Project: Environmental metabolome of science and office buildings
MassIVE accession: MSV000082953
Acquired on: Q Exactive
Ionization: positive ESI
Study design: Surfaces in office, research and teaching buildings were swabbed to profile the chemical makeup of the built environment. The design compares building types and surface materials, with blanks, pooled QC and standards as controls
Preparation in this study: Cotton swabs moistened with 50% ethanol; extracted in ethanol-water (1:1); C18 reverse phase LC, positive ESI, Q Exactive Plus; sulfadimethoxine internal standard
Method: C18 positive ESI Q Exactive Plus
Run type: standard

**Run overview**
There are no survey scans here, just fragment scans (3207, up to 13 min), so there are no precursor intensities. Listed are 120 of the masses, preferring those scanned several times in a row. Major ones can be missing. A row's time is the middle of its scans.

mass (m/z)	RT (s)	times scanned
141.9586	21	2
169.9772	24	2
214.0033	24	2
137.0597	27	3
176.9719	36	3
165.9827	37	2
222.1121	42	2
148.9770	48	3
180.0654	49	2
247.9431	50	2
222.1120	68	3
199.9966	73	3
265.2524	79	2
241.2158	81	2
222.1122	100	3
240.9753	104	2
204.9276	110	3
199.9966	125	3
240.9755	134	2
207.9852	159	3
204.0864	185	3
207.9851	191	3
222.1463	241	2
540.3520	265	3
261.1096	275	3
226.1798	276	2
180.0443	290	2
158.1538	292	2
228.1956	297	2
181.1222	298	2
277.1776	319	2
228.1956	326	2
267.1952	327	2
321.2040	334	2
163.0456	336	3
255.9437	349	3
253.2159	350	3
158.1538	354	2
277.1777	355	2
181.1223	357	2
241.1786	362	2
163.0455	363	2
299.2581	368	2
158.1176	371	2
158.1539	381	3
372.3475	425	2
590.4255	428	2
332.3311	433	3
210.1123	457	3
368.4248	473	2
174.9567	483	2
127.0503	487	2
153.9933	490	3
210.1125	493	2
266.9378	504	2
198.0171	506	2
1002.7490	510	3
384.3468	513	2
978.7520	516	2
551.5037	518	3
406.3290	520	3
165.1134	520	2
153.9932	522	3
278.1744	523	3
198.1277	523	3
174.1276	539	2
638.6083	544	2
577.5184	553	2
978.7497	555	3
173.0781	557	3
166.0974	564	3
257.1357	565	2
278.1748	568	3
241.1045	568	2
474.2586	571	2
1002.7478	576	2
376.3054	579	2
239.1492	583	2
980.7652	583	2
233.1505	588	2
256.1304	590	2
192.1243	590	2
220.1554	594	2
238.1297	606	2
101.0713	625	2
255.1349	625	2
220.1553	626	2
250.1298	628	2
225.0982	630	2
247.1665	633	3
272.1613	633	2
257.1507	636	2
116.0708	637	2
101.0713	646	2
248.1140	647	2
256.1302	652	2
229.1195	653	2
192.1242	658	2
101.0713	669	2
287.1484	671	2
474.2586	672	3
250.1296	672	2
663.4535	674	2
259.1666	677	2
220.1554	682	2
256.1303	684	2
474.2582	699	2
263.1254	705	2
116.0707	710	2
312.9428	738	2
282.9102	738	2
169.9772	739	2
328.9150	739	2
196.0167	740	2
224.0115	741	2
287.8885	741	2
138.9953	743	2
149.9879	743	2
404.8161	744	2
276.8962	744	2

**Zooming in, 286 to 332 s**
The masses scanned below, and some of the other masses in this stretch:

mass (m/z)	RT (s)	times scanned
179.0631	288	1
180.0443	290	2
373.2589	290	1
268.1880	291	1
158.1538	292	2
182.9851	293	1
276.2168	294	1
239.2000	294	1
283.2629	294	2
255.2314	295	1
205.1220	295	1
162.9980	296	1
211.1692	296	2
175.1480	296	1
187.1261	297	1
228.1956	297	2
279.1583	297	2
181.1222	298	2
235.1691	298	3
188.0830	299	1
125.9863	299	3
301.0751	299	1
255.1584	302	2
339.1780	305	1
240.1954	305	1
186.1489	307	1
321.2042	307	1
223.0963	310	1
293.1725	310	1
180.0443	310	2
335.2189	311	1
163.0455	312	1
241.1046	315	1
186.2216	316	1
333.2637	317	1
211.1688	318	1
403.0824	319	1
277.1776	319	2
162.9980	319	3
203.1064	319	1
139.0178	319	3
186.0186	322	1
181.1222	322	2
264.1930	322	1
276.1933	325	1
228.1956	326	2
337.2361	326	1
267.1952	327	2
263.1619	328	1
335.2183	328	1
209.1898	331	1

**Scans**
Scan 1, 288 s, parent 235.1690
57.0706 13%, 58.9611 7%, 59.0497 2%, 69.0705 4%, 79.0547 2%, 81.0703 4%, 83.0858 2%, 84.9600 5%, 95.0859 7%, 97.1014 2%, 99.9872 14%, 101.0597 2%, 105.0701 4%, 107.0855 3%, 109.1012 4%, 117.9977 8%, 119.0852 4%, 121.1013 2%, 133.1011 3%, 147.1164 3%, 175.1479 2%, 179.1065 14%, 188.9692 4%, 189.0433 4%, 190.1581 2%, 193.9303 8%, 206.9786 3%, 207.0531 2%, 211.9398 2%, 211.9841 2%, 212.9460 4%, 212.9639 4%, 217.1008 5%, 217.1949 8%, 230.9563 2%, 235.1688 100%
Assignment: Ion C15H23O2+, likely [M+H]+ of C15H22O2; structure open.
Assigned peaks: m/z 57.0706 C4H9+ | m/z 59.0497 C3H7O+ | m/z 69.0705 C5H9+ | m/z 79.0547 C6H7+ | m/z 81.0703 C6H9+ | m/z 83.0858 C6H11+ | m/z 95.0859 C7H11+ | m/z 97.1014 C7H13+ | m/z 101.0597 C5H9O2+ | m/z 105.0701 C8H9+ | m/z 107.0855 C8H11+ | m/z 109.1012 C8H13+ | m/z 119.0852 C9H11+ | m/z 121.1013 C9H13+ | m/z 133.1011 C10H13+ | m/z 147.1164 C11H15+ | m/z 175.1479 C13H19+ | m/z 179.1065 C11H15O2+ | m/z 235.1688 C15H23O2+ precursor

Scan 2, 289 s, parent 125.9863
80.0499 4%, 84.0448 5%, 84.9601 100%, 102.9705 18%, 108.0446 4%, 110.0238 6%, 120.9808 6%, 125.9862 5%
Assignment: Probably not a sample metabolite as such: calcium adduct ion, CaC3H4NO2+.

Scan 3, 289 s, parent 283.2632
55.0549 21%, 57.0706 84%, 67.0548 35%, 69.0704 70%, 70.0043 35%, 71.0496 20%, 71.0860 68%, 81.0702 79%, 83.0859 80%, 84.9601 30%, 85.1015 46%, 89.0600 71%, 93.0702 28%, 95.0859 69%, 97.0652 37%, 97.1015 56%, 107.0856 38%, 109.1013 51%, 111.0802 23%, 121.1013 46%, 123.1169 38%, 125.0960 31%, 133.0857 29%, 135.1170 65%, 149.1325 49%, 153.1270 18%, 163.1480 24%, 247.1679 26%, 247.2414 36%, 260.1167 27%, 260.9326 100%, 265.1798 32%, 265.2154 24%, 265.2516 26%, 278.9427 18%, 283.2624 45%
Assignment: Composition C18H35O2+; not identified further. Class: Fatty Acyls.
Assigned peaks: m/z 55.0549 C4H7+ | m/z 57.0706 C4H9+ | m/z 67.0548 C5H7+ | m/z 69.0704 C5H9+ | m/z 71.0496 C4H7O+ | m/z 71.0860 C5H11+ | m/z 81.0702 C6H9+ | m/z 83.0859 C6H11+ | m/z 85.1015 C6H13+ | m/z 93.0702 C7H9+ | m/z 95.0859 C7H11+ | m/z 97.0652 C6H9O+ | m/z 97.1015 C7H13+ | m/z 107.0856 C8H11+ | m/z 109.1013 C8H13+ | m/z 111.0802 C7H11O+ | m/z 121.1013 C9H13+ | m/z 123.1169 C9H15+ | m/z 125.0960 C8H13O+ | m/z 135.1170 C10H15+ | m/z 149.1325 C11H17+ | m/z 153.1270 C10H17O+ | m/z 283.2624 C18H35O2+ precursor

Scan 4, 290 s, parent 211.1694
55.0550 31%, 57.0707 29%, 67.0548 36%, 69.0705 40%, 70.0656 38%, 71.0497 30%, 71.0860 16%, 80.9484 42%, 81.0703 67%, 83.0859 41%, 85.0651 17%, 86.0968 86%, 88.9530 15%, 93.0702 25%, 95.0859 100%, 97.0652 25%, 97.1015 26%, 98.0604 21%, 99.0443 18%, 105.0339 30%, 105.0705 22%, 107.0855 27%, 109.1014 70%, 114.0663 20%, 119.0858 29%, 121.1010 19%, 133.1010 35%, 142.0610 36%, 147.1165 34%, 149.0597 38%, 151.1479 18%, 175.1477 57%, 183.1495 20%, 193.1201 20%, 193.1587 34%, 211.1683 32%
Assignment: Losses from the precursor: H2O to 193.1587, 2 H2O to 175.1477, C2H4O2 to 151.1479. By mass alone: 151.1479 C11H19+, 121.1010 C9H13+, 109.1014 C8H13+, 107.0855 C8H11+, 99.0443 C5H7O2+, 97.1015 C7H13+, 97.0652 C6H9O+, 95.0859 C7H11+, 93.0702 C7H9+, 85.0651 C5H9O+, 83.0859 C6H11+, 81.0703 C6H9+, 71.0860 C5H11+, 71.0497 C4H7O+, 69.0705 C5H9+, 67.0548 C5H7+.

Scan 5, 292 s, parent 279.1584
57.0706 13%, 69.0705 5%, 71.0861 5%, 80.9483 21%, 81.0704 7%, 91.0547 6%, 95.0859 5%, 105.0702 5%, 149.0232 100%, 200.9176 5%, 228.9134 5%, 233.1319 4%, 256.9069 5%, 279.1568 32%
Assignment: Ion C16H23O4+, likely [M+H]+ of C16H22O4; structure open. Class: Benzene and substituted derivatives.
Chance of each structure for C16H22O4 [M+H]+: 13% Dibutyl phthalate, CCCCOC(=O)c1ccccc1C(=O)OCCCC | 5% Diisobutyl phthalate, CC(C)COC(=O)c1ccccc1C(=O)OCC(C)C | 4% O=C1CCC2(CC1)OOC1(O2)C2CC3CC(C2)CC1C3 | 3% MEHP, CCCCC(CC)COC(=O)c1ccccc1C(=O)O | 75% none of these
Assigned peaks: m/z 57.0706 C4H9+ | m/z 69.0705 C5H9+ | m/z 71.0861 C5H11+ | m/z 81.0704 C6H9+ | m/z 91.0547 C7H7+ | m/z 95.0859 C7H11+ | m/z 105.0702 C8H9+ | m/z 149.0232 C8H5O3+ | m/z 279.1568 C16H23O4+ precursor

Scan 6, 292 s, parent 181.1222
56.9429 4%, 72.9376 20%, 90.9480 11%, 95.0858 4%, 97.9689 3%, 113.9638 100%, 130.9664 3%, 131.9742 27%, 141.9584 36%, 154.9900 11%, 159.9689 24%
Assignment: Tentative composition C11H17O2+. A better scan would help confirm this. Much of the strong signal is not assigned to this ion.

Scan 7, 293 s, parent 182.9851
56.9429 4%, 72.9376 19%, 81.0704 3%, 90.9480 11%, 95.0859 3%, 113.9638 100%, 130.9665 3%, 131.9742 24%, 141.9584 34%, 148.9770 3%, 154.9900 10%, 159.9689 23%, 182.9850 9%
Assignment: Likely inorganic or metal-containing ion.

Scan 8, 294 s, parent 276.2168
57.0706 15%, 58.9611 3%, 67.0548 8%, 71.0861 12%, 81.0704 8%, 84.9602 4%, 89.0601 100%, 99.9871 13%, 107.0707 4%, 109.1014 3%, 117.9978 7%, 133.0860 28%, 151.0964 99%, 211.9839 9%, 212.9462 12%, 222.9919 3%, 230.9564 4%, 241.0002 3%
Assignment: Tentative composition C14H30NO4+.
Chance of each structure for C14H26O4 [M+NH4]+: 17% 2-[2-(2-octa-2,7-dienoxyethoxy)ethoxy]ethanol, C=CCCCC=CCOCCOCCOCCO | 83% none of these
Assigned peaks: m/z 57.0706 C4H9+ | m/z 67.0548 C5H7+ | m/z 71.0861 C5H11+ | m/z 81.0704 C6H9+ | m/z 151.0964 C6H15O4+

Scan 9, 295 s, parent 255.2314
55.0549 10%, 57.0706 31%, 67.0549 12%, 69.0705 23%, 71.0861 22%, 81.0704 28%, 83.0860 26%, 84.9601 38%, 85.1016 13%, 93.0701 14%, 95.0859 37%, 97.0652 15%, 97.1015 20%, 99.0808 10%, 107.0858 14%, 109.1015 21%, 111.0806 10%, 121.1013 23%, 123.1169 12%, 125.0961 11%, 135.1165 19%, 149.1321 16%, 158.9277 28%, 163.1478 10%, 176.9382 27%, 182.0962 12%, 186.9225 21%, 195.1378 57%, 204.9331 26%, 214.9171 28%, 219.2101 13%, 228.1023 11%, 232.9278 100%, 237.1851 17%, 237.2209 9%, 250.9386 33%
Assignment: Composition C16H31O2+; not identified further. Much of the strong signal is not assigned to this ion.

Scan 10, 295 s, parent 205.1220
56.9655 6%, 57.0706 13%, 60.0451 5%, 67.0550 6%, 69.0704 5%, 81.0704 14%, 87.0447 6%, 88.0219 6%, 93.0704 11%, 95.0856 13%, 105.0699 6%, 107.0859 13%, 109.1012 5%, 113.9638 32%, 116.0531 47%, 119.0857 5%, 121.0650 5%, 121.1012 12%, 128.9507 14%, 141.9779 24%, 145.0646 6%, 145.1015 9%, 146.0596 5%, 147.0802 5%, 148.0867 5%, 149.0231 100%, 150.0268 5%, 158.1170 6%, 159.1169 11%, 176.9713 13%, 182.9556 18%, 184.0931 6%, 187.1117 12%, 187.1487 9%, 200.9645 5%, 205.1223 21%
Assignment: Tentative composition C13H17O2+. Much of the strong signal is not assigned to this ion.

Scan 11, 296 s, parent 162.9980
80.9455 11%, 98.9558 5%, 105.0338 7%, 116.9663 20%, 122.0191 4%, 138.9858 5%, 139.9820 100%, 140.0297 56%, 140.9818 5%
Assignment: Likely inorganic or metal-containing ion. A better scan would help confirm this.

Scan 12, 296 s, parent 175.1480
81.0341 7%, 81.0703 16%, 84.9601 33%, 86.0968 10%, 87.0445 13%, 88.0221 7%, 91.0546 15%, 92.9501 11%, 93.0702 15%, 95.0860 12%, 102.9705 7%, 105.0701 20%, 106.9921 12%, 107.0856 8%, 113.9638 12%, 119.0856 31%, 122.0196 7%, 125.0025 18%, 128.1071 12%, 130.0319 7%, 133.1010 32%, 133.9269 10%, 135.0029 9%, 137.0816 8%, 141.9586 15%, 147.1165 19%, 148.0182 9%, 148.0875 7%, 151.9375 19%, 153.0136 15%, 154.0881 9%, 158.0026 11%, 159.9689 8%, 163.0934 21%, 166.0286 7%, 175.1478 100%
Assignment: Losses from the precursor: C2H4 to 147.1165, C3H6 to 133.1010, C4H8 to 119.0856, C5H8 to 107.0856. By mass alone: 147.1165 C11H15+, 133.1010 C10H13+, 119.0856 C9H11+, 107.0856 C8H11+, 105.0701 C8H9+, 95.0860 C7H11+, 93.0702 C7H9+, 91.0546 C7H7+, 81.0703 C6H9+.

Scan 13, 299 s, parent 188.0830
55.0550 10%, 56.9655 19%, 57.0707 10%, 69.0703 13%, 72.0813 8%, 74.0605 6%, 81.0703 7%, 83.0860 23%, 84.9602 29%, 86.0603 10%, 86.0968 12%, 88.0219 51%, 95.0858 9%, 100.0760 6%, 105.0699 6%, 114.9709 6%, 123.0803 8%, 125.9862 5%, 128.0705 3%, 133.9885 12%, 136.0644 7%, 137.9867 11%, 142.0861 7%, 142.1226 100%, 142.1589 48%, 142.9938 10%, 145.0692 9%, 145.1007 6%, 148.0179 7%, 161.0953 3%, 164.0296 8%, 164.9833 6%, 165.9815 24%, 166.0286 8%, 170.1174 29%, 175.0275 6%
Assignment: By mass alone: 123.0803 C8H11O+, 105.0699 C8H9+, 100.0760 C5H10NO+, 95.0858 C7H11+, 86.0968 C5H12N+, 86.0603 C4H8NO+, 83.0860 C6H11+, 81.0703 C6H9+, 74.0605 C3H8NO+, 72.0813 C4H10N+, 69.0703 C5H9+.

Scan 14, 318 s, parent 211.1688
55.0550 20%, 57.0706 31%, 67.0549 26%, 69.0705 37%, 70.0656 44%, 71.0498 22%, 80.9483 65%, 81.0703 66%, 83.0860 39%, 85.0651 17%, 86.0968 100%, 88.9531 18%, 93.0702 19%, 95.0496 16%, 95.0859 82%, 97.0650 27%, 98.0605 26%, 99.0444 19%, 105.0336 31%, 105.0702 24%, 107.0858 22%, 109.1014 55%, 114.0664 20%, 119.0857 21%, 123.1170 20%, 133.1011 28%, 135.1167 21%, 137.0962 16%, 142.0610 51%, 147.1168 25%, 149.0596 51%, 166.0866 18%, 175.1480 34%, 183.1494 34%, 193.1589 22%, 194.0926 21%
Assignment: Losses from the precursor: H2O to 193.1589, 2 H2O to 175.1480. By mass alone: 137.0962 C9H13O+, 135.1167 C10H15+, 123.1170 C9H15+, 109.1014 C8H13+, 107.0858 C8H11+, 99.0444 C5H7O2+, 97.0650 C6H9O+, 95.0859 C7H11+, 95.0496 C6H7O+, 93.0702 C7H9+, 85.0651 C5H9O+, 83.0860 C6H11+, 81.0703 C6H9+, 71.0498 C4H7O+, 69.0705 C5H9+, 67.0549 C5H7+, 57.0706 C4H9+.

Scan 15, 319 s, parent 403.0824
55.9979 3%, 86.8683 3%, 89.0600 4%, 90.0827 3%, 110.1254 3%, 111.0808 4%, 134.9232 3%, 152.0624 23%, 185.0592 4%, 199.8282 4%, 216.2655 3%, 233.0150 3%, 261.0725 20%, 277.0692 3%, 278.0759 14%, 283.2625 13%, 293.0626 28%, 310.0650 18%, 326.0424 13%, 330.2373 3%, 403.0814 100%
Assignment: Tentatively 1-(benzenesulfinyl)-4-[4-(benzenesulfinyl)phenyl]benzene, O=S(c1ccccc1)c1ccc(-c2ccc(S(=O)c3ccccc3)cc2)cc1 (C24H18O2S2, [M+H]+).
Chance of each structure for C24H18O2S2 [M+H]+: 53% 1-(benzenesulfinyl)-4-[4-(benzenesulfinyl)phenyl]benzene, O=S(c1ccccc1)c1ccc(-c2ccc(S(=O)c3ccccc3)cc2)cc1 | 10% 1-[4-(benzenesulfonyl)phenyl]-4-phenylsulfanylbenzene, O=S(=O)(c1ccccc1)c1ccc(-c2ccc(Sc3ccccc3)cc2)cc1 | 37% none of these
Assigned peaks: m/z 152.0624 C12H8+• | m/z 185.0592 C12H9O2+ | m/z 277.0692 C18H13OS+ | m/z 278.0759 C18H14OS+• | m/z 293.0626 C18H13O2S+ | m/z 326.0424 C18H14O2S2+• | m/z 403.0814 C24H19O2S2+ precursor

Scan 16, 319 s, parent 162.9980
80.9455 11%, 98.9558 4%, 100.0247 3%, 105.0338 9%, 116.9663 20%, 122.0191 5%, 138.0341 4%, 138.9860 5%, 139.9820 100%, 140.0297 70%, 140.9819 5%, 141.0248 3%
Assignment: Likely inorganic or metal-containing ion. A better scan would help confirm this.

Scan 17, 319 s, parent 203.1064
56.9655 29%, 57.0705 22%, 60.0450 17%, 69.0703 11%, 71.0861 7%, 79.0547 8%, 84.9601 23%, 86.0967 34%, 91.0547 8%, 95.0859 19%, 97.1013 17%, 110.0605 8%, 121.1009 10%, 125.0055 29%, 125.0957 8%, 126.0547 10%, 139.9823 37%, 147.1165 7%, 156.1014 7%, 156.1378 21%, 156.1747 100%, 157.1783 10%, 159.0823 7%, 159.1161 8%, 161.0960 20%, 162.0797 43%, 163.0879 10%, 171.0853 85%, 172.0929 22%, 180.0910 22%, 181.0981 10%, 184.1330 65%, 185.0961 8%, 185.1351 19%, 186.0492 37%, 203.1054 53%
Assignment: Losses from the precursor: C2H2O to 161.0960. By mass alone: 147.1165 C11H15+, 121.1009 C9H13+, 97.1013 C7H13+, 95.0859 C7H11+, 91.0547 C7H7+, 86.0967 C5H12N+, 79.0547 C6H7+, 71.0861 C5H11+, 69.0703 C5H9+, 57.0705 C4H9+.

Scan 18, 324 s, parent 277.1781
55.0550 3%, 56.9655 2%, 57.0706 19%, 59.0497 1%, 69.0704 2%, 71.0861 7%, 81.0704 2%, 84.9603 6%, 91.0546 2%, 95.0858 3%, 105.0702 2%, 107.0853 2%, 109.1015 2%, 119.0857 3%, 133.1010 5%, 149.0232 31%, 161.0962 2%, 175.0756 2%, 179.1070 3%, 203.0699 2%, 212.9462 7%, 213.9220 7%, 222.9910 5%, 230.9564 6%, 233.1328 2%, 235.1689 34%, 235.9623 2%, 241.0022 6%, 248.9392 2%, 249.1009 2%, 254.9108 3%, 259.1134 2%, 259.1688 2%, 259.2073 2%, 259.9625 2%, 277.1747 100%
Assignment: Losses from the precursor: C2H2O to 235.1689. By mass alone: 133.1010 C10H13+, 119.0857 C9H11+, 109.1015 C8H13+, 95.0858 C7H11+, 81.0704 C6H9+, 71.0861 C5H11+, 69.0704 C5H9+, 57.0706 C4H9+.

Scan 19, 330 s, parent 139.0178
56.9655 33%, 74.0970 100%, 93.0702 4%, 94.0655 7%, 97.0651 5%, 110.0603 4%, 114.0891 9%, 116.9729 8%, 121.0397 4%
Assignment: No annotation.

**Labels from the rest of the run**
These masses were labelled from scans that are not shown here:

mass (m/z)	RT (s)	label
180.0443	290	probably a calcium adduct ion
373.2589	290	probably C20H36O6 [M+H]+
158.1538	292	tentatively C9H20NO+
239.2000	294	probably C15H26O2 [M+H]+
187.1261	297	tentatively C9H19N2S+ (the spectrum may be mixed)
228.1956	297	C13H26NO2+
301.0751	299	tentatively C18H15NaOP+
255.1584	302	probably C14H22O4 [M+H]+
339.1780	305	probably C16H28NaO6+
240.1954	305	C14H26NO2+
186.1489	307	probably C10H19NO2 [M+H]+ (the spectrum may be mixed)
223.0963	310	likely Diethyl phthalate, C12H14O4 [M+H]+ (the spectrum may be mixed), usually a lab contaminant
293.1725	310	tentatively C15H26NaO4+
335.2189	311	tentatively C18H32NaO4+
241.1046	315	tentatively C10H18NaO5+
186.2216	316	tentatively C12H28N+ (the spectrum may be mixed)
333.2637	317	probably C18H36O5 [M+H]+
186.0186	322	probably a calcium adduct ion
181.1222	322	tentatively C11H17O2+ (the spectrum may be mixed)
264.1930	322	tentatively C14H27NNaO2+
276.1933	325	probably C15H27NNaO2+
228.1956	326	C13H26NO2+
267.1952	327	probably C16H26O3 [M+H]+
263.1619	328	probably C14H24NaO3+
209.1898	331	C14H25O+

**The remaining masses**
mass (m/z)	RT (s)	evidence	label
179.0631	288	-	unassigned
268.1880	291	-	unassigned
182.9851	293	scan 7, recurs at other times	probably an inorganic or metal-containing ion (perhaps background, or a peak's tail)
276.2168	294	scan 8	tentatively C14H30NO4+
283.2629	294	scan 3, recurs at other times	C18H35O2+ (perhaps background, or a peak's tail)
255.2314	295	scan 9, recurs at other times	probably C16H31O2+ (the spectrum may be mixed) (perhaps background, or a peak's tail)
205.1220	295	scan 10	tentatively C13H17O2+ (the spectrum may be mixed)
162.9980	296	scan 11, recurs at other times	probably an inorganic or metal-containing ion (perhaps background, or a peak's tail)
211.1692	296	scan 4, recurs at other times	unassigned (perhaps background, or a peak's tail)
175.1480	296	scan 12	unassigned
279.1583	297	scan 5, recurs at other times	probably C16H22O4 [M+H]+ (perhaps background, or a peak's tail)
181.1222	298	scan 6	tentatively C11H17O2+ (the spectrum may be mixed)
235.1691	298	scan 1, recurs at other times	probably C15H22O2 [M+H]+ (perhaps background, or a peak's tail)
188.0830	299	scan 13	unassigned
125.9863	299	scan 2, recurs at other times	probably a calcium adduct ion (perhaps background, or a peak's tail)
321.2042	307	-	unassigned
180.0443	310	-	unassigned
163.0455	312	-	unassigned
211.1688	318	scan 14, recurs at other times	unassigned (perhaps background, or a peak's tail)
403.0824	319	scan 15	tentatively 1-(benzenesulfinyl)-4-[4-(benzenesulfinyl)phenyl]benzene, C24H18O2S2 [M+H]+, usually a lab contaminant
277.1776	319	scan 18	unassigned
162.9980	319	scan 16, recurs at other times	probably an inorganic or metal-containing ion (perhaps background, or a peak's tail)
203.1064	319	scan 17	unassigned
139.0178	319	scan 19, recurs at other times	unassigned (perhaps background, or a peak's tail)
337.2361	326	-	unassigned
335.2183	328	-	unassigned